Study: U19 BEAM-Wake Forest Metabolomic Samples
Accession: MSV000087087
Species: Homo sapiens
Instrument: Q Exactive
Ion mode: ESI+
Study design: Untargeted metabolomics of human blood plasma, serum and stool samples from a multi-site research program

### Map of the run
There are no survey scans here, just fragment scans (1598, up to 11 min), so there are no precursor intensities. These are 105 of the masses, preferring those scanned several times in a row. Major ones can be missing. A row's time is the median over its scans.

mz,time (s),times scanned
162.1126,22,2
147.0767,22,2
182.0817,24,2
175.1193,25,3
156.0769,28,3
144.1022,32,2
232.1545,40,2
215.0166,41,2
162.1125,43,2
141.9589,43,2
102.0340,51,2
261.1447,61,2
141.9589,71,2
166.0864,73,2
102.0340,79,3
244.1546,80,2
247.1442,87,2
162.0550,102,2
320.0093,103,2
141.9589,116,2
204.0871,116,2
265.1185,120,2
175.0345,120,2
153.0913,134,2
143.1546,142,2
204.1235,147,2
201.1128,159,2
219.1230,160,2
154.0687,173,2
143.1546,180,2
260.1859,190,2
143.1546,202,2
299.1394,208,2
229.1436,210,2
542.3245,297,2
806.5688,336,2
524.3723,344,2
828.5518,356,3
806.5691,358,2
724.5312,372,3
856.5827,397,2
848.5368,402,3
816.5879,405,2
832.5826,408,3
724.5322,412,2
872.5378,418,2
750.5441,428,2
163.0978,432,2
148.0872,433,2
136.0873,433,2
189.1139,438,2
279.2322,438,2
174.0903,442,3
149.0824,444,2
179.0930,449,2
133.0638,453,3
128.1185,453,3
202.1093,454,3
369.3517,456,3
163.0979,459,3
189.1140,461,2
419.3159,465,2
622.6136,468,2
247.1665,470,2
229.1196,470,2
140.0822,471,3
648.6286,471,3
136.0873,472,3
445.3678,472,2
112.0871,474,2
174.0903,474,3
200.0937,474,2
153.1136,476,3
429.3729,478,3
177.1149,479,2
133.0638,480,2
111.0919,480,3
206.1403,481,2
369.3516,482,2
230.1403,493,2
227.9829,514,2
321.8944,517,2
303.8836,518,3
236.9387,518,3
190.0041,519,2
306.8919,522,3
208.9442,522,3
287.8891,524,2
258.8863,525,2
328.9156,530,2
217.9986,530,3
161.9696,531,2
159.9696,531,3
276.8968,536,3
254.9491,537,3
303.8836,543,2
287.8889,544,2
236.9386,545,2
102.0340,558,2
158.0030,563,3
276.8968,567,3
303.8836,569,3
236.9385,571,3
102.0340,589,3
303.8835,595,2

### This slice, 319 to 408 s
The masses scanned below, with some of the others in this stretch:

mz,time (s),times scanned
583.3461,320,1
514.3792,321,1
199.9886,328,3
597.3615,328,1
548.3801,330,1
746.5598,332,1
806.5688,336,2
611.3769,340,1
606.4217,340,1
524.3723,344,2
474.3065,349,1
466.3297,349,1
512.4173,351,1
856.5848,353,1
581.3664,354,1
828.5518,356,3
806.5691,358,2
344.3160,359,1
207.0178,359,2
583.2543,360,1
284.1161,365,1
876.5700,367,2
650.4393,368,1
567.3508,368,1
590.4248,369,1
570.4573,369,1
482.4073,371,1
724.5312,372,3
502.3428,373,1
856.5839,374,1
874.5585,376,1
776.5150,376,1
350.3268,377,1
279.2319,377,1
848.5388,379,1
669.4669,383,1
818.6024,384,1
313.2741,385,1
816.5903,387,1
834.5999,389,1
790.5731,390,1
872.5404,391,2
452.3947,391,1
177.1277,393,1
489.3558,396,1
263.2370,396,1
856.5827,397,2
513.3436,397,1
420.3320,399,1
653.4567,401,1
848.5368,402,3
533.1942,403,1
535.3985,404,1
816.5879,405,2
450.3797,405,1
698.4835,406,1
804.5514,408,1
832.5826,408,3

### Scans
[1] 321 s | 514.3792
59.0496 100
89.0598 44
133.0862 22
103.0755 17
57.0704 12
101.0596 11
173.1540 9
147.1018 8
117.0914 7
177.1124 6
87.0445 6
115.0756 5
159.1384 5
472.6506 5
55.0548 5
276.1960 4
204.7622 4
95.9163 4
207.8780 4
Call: Low-mass fragments fit 173.1540 C10H21O2+, 159.1384 C9H19O2+, 147.1018 C7H15O3+, 133.0862 C6H13O3+, 117.0914 C6H13O2+, 115.0756 C6H11O2+, 103.0755 C5H11O2+, 101.0596 C5H9O2+, 89.0598 C4H9O2+, 87.0445 C4H7O2+, 59.0496 C3H7O+, 57.0704 C4H9+. Possible markers: 133.0862 (polyethylene glycol unit), 89.0598 (polyethylene glycol unit).

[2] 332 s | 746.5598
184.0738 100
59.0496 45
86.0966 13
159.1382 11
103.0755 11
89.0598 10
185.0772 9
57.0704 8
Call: Low-mass fragments fit 159.1382 C9H19O2+, 103.0755 C5H11O2+, 89.0598 C4H9O2+, 86.0966 C5H12N+, 59.0496 C3H7O+, 57.0704 C4H9+.

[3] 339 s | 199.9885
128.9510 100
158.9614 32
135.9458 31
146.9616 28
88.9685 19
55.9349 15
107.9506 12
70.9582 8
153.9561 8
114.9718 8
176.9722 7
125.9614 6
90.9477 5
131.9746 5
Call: Reads as inorganic or metal-containing ion.

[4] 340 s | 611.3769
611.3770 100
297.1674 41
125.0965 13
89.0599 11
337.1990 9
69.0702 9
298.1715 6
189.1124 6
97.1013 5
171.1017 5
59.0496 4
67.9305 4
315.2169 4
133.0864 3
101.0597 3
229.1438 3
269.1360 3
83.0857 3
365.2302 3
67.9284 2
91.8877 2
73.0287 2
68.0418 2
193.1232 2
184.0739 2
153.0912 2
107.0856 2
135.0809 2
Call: Likely formula C31H56O10 ([M+Na]+, ion C31H56NaO10+).
Peak formulas, by exact mass: 611.3770 C31H56NaO10+ (precursor); 365.2302 C19H34NaO5+; 337.1990 C17H30NaO5+; 315.2169 C17H31O5+; 297.1674 C14H26NaO5+; 269.1360 C12H22NaO5+; 229.1438 C12H21O4+; 193.1232 C12H17O2+; 189.1124 C9H17O4+; 171.1017 C9H15O3+; 153.0912 C9H13O2+; 135.0809 C9H11O+; 133.0864 C6H13O3+; 125.0965 C8H13O+; 107.0856 C8H11+; 101.0597 C5H9O2+; 97.1013 C7H13+; 89.0599 C4H9O2+; 83.0857 C6H11+; 73.0287 C3H5O2+; 69.0702 C5H9+; 59.0496 C3H7O+

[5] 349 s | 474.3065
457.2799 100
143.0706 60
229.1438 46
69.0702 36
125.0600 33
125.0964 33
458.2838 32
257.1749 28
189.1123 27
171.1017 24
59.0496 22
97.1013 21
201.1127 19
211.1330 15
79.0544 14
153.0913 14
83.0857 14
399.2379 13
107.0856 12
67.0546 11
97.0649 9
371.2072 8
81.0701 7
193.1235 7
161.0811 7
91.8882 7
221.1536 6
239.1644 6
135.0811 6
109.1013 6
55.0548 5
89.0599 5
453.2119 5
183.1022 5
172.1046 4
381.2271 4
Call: [M+NH4]+ of C24H40O8; a weak lead is 1,8,15,22-tetraoxacyclooctacosane-2,9,16,23-tetrone, O=C1CCCCCOC(=O)CCCCCOC(=O)CCCCCOC(=O)CCCCCO1 or something close to it.
Peak formulas, by exact mass: 457.2799 C24H41O8+ (NH3 lost); 399.2379 C21H35O7+ (C3H9NO lost); 381.2271 C21H33O6+; 371.2072 C19H31O7+ (C5H13NO lost); 257.1749 C14H25O4+; 239.1644 C14H23O3+; 229.1438 C12H21O4+; 221.1536 C14H21O2+; 211.1330 C12H19O3+; 201.1127 C10H17O4+; 193.1235 C12H17O2+; 189.1123 C9H17O4+; 183.1022 C10H15O3+; 171.1017 C9H15O3+; 161.0811 C7H13O4+; 153.0913 C9H13O2+; 143.0706 C7H11O3+; 135.0811 C9H11O+; 125.0964 C8H13O+; 125.0600 C7H9O2+; 109.1013 C8H13+; 107.0856 C8H11+; 97.1013 C7H13+; 97.0649 C6H9O+; 89.0599 C4H9O2+; 83.0857 C6H11+; 81.0701 C6H9+; 79.0544 C6H7+; 69.0702 C5H9+; 67.0546 C5H7+; 59.0496 C3H7O+; 55.0548 C4H7+

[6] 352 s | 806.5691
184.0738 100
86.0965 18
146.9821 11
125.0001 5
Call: [M+H]+ of PC 38:6, C46H80NO8P.
Peak formulas, by exact mass: 184.0738 C5H15NO4P+; 125.0001 C2H6O4P+; 86.0965 C5H12N+

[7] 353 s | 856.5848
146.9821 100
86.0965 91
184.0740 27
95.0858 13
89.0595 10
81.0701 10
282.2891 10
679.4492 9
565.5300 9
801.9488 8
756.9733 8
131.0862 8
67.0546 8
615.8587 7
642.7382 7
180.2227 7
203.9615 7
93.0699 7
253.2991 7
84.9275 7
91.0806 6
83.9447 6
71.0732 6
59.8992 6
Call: Probably PC 40:6, C48H84NO8P, as [M+Na]+.
Peak formulas, by exact mass: 679.4492 C40H65NaO5P+ (C8H19NO3 lost); 146.9821 C2H5NaO4P+; 131.0862 C10H11+; 95.0858 C7H11+; 93.0699 C7H9+; 86.0965 C5H12N+; 81.0701 C6H9+; 67.0546 C5H7+

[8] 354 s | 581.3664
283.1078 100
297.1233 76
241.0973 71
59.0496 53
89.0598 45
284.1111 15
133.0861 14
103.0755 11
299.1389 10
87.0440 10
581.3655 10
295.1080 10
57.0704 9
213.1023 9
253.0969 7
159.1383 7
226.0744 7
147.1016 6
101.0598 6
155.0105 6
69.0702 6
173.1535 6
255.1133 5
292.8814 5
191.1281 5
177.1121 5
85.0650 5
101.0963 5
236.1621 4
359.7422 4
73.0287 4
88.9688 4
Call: Composition C30H54NaO9+; not identified further. Another ion of the same compound would help confirm this.

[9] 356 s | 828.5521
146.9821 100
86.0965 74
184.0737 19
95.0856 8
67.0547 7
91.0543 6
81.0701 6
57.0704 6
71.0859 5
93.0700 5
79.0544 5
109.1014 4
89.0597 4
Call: Appears at about the same time as scan 6, and the two masses fit one molecule, C46H80NO8P, as [M+H]+ there and [M+Na]+ here. Probably PC 38:6, C46H80NO8P, as [M+Na]+.
Peak formulas, by exact mass: 146.9821 C2H5NaO4P+; 109.1014 C8H13+; 95.0856 C7H11+; 93.0700 C7H9+; 91.0543 C7H7+; 86.0965 C5H12N+; 81.0701 C6H9+; 79.0544 C6H7+; 71.0859 C5H11+; 67.0547 C5H7+; 57.0704 C4H9+

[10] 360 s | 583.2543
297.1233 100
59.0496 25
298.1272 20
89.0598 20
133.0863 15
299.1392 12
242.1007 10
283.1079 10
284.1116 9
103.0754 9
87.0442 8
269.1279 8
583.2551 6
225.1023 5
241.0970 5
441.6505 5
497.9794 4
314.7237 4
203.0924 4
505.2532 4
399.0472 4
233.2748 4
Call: Best ion formula, uncertain: C33H35N4O6+. This scan alone may not settle the call.
Peak formulas, by exact mass: 583.2551 C33H35N4O6+ (precursor); 299.1392 C17H19N2O3+; 297.1233 C17H17N2O3+; 283.1079 C16H15N2O3+; 269.1279 C16H17N2O2+; 242.1007 C9H14N4O4+•; 241.0970 C14H13N2O2+; 225.1023 C14H13N2O+; 103.0754 C5H11O2+; 87.0442 C4H7O2+; 59.0496 C3H7O+

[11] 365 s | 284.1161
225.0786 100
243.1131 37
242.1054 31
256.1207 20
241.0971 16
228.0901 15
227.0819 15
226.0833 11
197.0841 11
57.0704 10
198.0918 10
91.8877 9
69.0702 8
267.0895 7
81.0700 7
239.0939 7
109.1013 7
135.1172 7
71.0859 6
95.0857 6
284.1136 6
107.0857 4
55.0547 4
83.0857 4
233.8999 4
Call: Neutral losses: CO to 256.1207, C2H2O to 242.1054. Tentative formulas, best first: C13H19ClN3O2+ 0.61; C12H19N3O3P+ 0.09. If right, neutral C13H18ClN3O2, [M+H]+. If C13H19ClN3O2+: fragment formulas: 267.0895 C13H16ClN2O2+, 256.1207 C12H19ClN3O+, 242.1054 C11H17ClN3O+, 239.0939 C12H16ClN2O+, 228.0901 C10H15ClN3O+, 225.0786 C11H14ClN2O+, 197.0841 C10H14ClN2+, 135.1172 C10H15+, 109.1013 C8H13+, 107.0857 C8H11+, 95.0857 C7H11+, 83.0857 C6H11+, 81.0700 C6H9+, 71.0859 C5H11+, 69.0702 C5H9+, 57.0704 C4H9+, 55.0547 C4H7+.

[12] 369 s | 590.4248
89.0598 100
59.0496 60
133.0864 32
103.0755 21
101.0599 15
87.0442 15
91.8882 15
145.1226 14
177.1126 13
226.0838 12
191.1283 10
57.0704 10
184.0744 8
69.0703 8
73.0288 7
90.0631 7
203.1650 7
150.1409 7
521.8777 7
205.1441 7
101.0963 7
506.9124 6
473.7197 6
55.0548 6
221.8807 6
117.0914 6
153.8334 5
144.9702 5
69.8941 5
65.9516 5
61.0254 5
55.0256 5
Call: Best ion formula, uncertain: C31H60NO9+. This scan alone may not settle the call.
Peak formulas, by exact mass: 226.0838 C11H14O5+•; 205.1441 C10H21O4+; 203.1650 C11H23O3+; 191.1283 C9H19O4+; 145.1226 C8H17O2+; 117.0914 C6H13O2+; 103.0755 C5H11O2+; 101.0963 C6H13O+; 101.0599 C5H9O2+; 87.0442 C4H7O2+; 73.0288 C3H5O2+; 69.0703 C5H9+; 59.0496 C3H7O+; 57.0704 C4H9+; 55.0548 C4H7+
Candidates for C31H56O9 [M+NH4]+, with the chance of each: 25% CCCCCCCCCc1ccc(OCCOCCOCCOCCOCCOCCOCCOCCO)cc1; 75% other

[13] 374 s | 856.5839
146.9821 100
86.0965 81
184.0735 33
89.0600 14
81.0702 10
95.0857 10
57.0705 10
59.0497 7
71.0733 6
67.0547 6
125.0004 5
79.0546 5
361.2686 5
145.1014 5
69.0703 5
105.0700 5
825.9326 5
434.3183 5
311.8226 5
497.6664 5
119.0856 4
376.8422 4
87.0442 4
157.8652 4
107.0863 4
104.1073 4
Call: Probably PC 40:6, C48H84NO8P, as [M+Na]+.
Peak formulas, by exact mass: 146.9821 C2H5NaO4P+; 145.1014 C11H13+; 119.0856 C9H11+; 107.0863 C8H11+; 105.0700 C8H9+; 104.1073 C5H14NO+; 95.0857 C7H11+; 87.0442 C4H7O2+; 86.0965 C5H12N+; 81.0702 C6H9+; 79.0546 C6H7+; 69.0703 C5H9+; 67.0547 C5H7+; 59.0497 C3H7O+; 57.0705 C4H9+

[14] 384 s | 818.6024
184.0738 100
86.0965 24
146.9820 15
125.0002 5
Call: Likely formula C48H84NO7P ([M+H]+, ion C48H85NO7P+).
Peak formulas, by exact mass: 184.0738 C5H15NO4P+; 125.0002 C2H6O4P+; 86.0965 C5H12N+

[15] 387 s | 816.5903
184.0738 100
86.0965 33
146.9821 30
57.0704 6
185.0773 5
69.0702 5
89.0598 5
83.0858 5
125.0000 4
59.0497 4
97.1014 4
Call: Best ion formula, uncertain: C46H84NNaO7P+. Likely class: Glycerophospholipids.
Peak formulas, by exact mass: 146.9821 C2H5NaO4P+; 97.1014 C7H13+; 86.0965 C5H12N+; 83.0858 C6H11+; 69.0702 C5H9+; 59.0497 C3H7O+; 57.0704 C4H9+

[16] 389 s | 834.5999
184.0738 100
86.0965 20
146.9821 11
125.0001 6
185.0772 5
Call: [M+H]+ of PC 40:6, C48H84NO8P.
Peak formulas, by exact mass: 184.0738 C5H15NO4P+; 125.0001 C2H6O4P+; 86.0965 C5H12N+

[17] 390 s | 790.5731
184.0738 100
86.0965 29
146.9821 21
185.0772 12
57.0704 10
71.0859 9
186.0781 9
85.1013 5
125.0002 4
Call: Best ion formula, uncertain: C44H82NNaO7P+.
Peak formulas, by exact mass: 146.9821 C2H5NaO4P+; 86.0965 C5H12N+; 85.1013 C6H13+; 71.0859 C5H11+; 57.0704 C4H9+

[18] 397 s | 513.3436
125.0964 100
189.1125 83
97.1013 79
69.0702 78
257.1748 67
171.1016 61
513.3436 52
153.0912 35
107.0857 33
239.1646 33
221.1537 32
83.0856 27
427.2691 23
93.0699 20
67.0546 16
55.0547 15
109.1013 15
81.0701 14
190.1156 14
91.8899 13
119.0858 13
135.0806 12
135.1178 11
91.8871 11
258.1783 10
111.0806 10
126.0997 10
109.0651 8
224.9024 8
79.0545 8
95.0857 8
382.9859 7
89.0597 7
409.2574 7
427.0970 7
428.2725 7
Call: Best ion formula, uncertain: C28H49O8+.
Peak formulas, by exact mass: 513.3436 C28H49O8+ (precursor); 427.2691 C23H39O7+ (C5H10O lost); 257.1748 C14H25O4+; 239.1646 C14H23O3+; 221.1537 C14H21O2+; 189.1125 C9H17O4+; 171.1016 C9H15O3+; 153.0912 C9H13O2+; 135.1178 C10H15+; 135.0806 C9H11O+; 125.0964 C8H13O+; 119.0858 C9H11+; 111.0806 C7H11O+; 109.1013 C8H13+; 109.0651 C7H9O+; 107.0857 C8H11+; 97.1013 C7H13+; 95.0857 C7H11+; 93.0699 C7H9+; 83.0856 C6H11+; 81.0701 C6H9+; 79.0545 C6H7+; 69.0702 C5H9+; 67.0546 C5H7+; 55.0547 C4H7+

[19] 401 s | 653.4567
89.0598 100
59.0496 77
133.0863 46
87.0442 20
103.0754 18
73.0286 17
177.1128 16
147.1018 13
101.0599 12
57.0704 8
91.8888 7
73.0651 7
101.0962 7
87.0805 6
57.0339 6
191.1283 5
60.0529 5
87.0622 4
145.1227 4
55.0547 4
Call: Low-mass fragments fit 147.1018 C7H15O3+, 133.0863 C6H13O3+, 103.0754 C5H11O2+, 101.0962 C6H13O+, 101.0599 C5H9O2+, 89.0598 C4H9O2+, 87.0805 C5H11O+, 87.0442 C4H7O2+, 73.0651 C4H9O+, 73.0286 C3H5O2+, 59.0496 C3H7O+, 57.0704 C4H9+, 57.0339 C3H5O+. Possible markers: 133.0863 (polyethylene glycol unit), 89.0598 (polyethylene glycol unit).

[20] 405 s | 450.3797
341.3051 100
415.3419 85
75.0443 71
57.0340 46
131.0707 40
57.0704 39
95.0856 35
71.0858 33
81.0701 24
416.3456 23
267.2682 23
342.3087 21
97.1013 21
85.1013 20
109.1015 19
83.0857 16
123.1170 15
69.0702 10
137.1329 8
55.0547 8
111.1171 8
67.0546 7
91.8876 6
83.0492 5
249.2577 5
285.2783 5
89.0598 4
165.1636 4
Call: [M+NH4]+ of C24H48O6; a weak lead is 3-(2,3-Dihydroxypropoxy)-2-hydroxypropyl stearate, CCCCCCCCCCCCCCCCCC(=O)OCC(O)COCC(O)CO or something close to it.
Peak formulas, by exact mass: 415.3419 C24H47O5+ (H2O + NH3 lost); 341.3051 C21H41O3+; 285.2783 C18H37O2+ (C6H15NO4 lost); 165.1636 C12H21+; 137.1329 C10H17+; 131.0707 C6H11O3+; 123.1170 C9H15+; 111.1171 C8H15+; 109.1015 C8H13+; 97.1013 C7H13+; 95.0856 C7H11+; 85.1013 C6H13+; 83.0857 C6H11+; 83.0492 C5H7O+; 81.0701 C6H9+; 75.0443 C3H7O2+; 71.0858 C5H11+; 69.0702 C5H9+; 67.0546 C5H7+; 57.0704 C4H9+; 57.0340 C3H5O+; 55.0547 C4H7+

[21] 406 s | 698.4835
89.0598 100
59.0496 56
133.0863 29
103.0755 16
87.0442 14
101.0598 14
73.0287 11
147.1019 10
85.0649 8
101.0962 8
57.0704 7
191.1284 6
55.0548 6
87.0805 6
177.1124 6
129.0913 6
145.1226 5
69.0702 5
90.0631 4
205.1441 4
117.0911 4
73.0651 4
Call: Tentative formulas, best first: C38H68NO10+ 0.72. If C38H68NO10+: peaks explained: 205.1441 C10H21O4+, 191.1284 C9H19O4+, 147.1019 C7H15O3+, 145.1226 C8H17O2+, 129.0913 C7H13O2+, 117.0911 C6H13O2+, 103.0755 C5H11O2+, 101.0962 C6H13O+, 101.0598 C5H9O2+, 87.0805 C5H11O+, 87.0442 C4H7O2+, 85.0649 C5H9O+, 73.0651 C4H9O+, 73.0287 C3H5O2+, 69.0702 C5H9+, 59.0496 C3H7O+, 57.0704 C4H9+, 55.0548 C4H7+.

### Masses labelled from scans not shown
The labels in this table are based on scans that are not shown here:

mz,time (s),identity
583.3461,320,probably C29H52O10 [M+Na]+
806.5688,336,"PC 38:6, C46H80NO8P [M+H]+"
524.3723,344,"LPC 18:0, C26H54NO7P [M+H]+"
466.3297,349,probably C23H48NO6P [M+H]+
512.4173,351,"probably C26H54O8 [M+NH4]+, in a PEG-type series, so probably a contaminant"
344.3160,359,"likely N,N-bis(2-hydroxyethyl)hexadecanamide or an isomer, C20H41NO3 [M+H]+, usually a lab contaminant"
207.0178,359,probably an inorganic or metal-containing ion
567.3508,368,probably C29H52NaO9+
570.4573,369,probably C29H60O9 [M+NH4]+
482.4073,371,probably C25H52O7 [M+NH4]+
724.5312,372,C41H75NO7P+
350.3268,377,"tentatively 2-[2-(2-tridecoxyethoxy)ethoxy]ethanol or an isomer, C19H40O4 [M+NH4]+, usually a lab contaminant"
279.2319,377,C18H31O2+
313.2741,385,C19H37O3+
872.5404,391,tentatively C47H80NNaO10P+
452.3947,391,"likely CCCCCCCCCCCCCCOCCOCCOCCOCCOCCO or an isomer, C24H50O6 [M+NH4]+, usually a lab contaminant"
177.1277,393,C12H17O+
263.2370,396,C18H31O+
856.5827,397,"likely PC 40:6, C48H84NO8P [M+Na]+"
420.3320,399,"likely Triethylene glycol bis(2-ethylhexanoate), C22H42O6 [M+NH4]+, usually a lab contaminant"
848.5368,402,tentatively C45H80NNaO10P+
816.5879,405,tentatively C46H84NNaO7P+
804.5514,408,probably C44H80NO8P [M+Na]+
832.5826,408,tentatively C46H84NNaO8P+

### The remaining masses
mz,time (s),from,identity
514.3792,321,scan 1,unlabelled
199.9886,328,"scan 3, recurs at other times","probably an inorganic or metal-containing ion (perhaps background, or a peak's tail)"
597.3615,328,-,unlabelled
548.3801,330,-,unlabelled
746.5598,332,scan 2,unlabelled
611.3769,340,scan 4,probably C31H56O10 [M+Na]+
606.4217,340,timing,probably [M+NH4]+ of the molecule that gives 611.3769 (C31H56O10)
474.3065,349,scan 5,"tentatively 1,8,15,22-tetraoxacyclooctacosane-2,9,16,23-tetrone or an isomer, C24H40O8 [M+NH4]+, usually a lab contaminant"
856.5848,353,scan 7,"likely PC 40:6, C48H84NO8P [M+Na]+"
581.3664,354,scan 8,probably C30H54NaO9+
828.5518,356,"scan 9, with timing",probably [M+Na]+ of the molecule that gives 806.5691 (PC 38:6)
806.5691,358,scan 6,"PC 38:6, C46H80NO8P [M+H]+"
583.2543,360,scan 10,tentatively C33H35N4O6+
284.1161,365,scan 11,unlabelled
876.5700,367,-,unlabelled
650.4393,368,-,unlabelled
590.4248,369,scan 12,tentatively C31H60NO9+
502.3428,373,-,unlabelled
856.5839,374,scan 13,"likely PC 40:6, C48H84NO8P [M+Na]+"
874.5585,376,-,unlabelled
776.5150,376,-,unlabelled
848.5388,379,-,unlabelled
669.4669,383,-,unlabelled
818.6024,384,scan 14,probably C48H84NO7P [M+H]+
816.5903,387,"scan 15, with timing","tentatively C46H84NNaO7P+, though it may just be [M+H-H2O]+ of the molecule that gives 834.5999 (PC 40:6)"
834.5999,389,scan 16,"PC 40:6, C48H84NO8P [M+H]+"
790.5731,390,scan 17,tentatively C44H82NNaO7P+
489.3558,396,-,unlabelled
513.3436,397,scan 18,tentatively C28H49O8+
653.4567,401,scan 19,unlabelled
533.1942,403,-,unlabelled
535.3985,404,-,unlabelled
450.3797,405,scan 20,"tentatively 3-(2,3-Dihydroxypropoxy)-2-hydroxypropyl stearate or an isomer, C24H48O6 [M+NH4]+, usually a lab contaminant"
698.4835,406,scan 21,unlabelled

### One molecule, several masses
- At 340 s, 2 masses probably come from one molecule, C31H56O10: 611.3769 [M+Na]+ and 606.4217 [M+NH4]+.
- At 358 s, 2 masses probably come from one molecule, PC 38:6 (C46H80NO8P): 806.5691 [M+H]+ and 828.5518 [M+Na]+.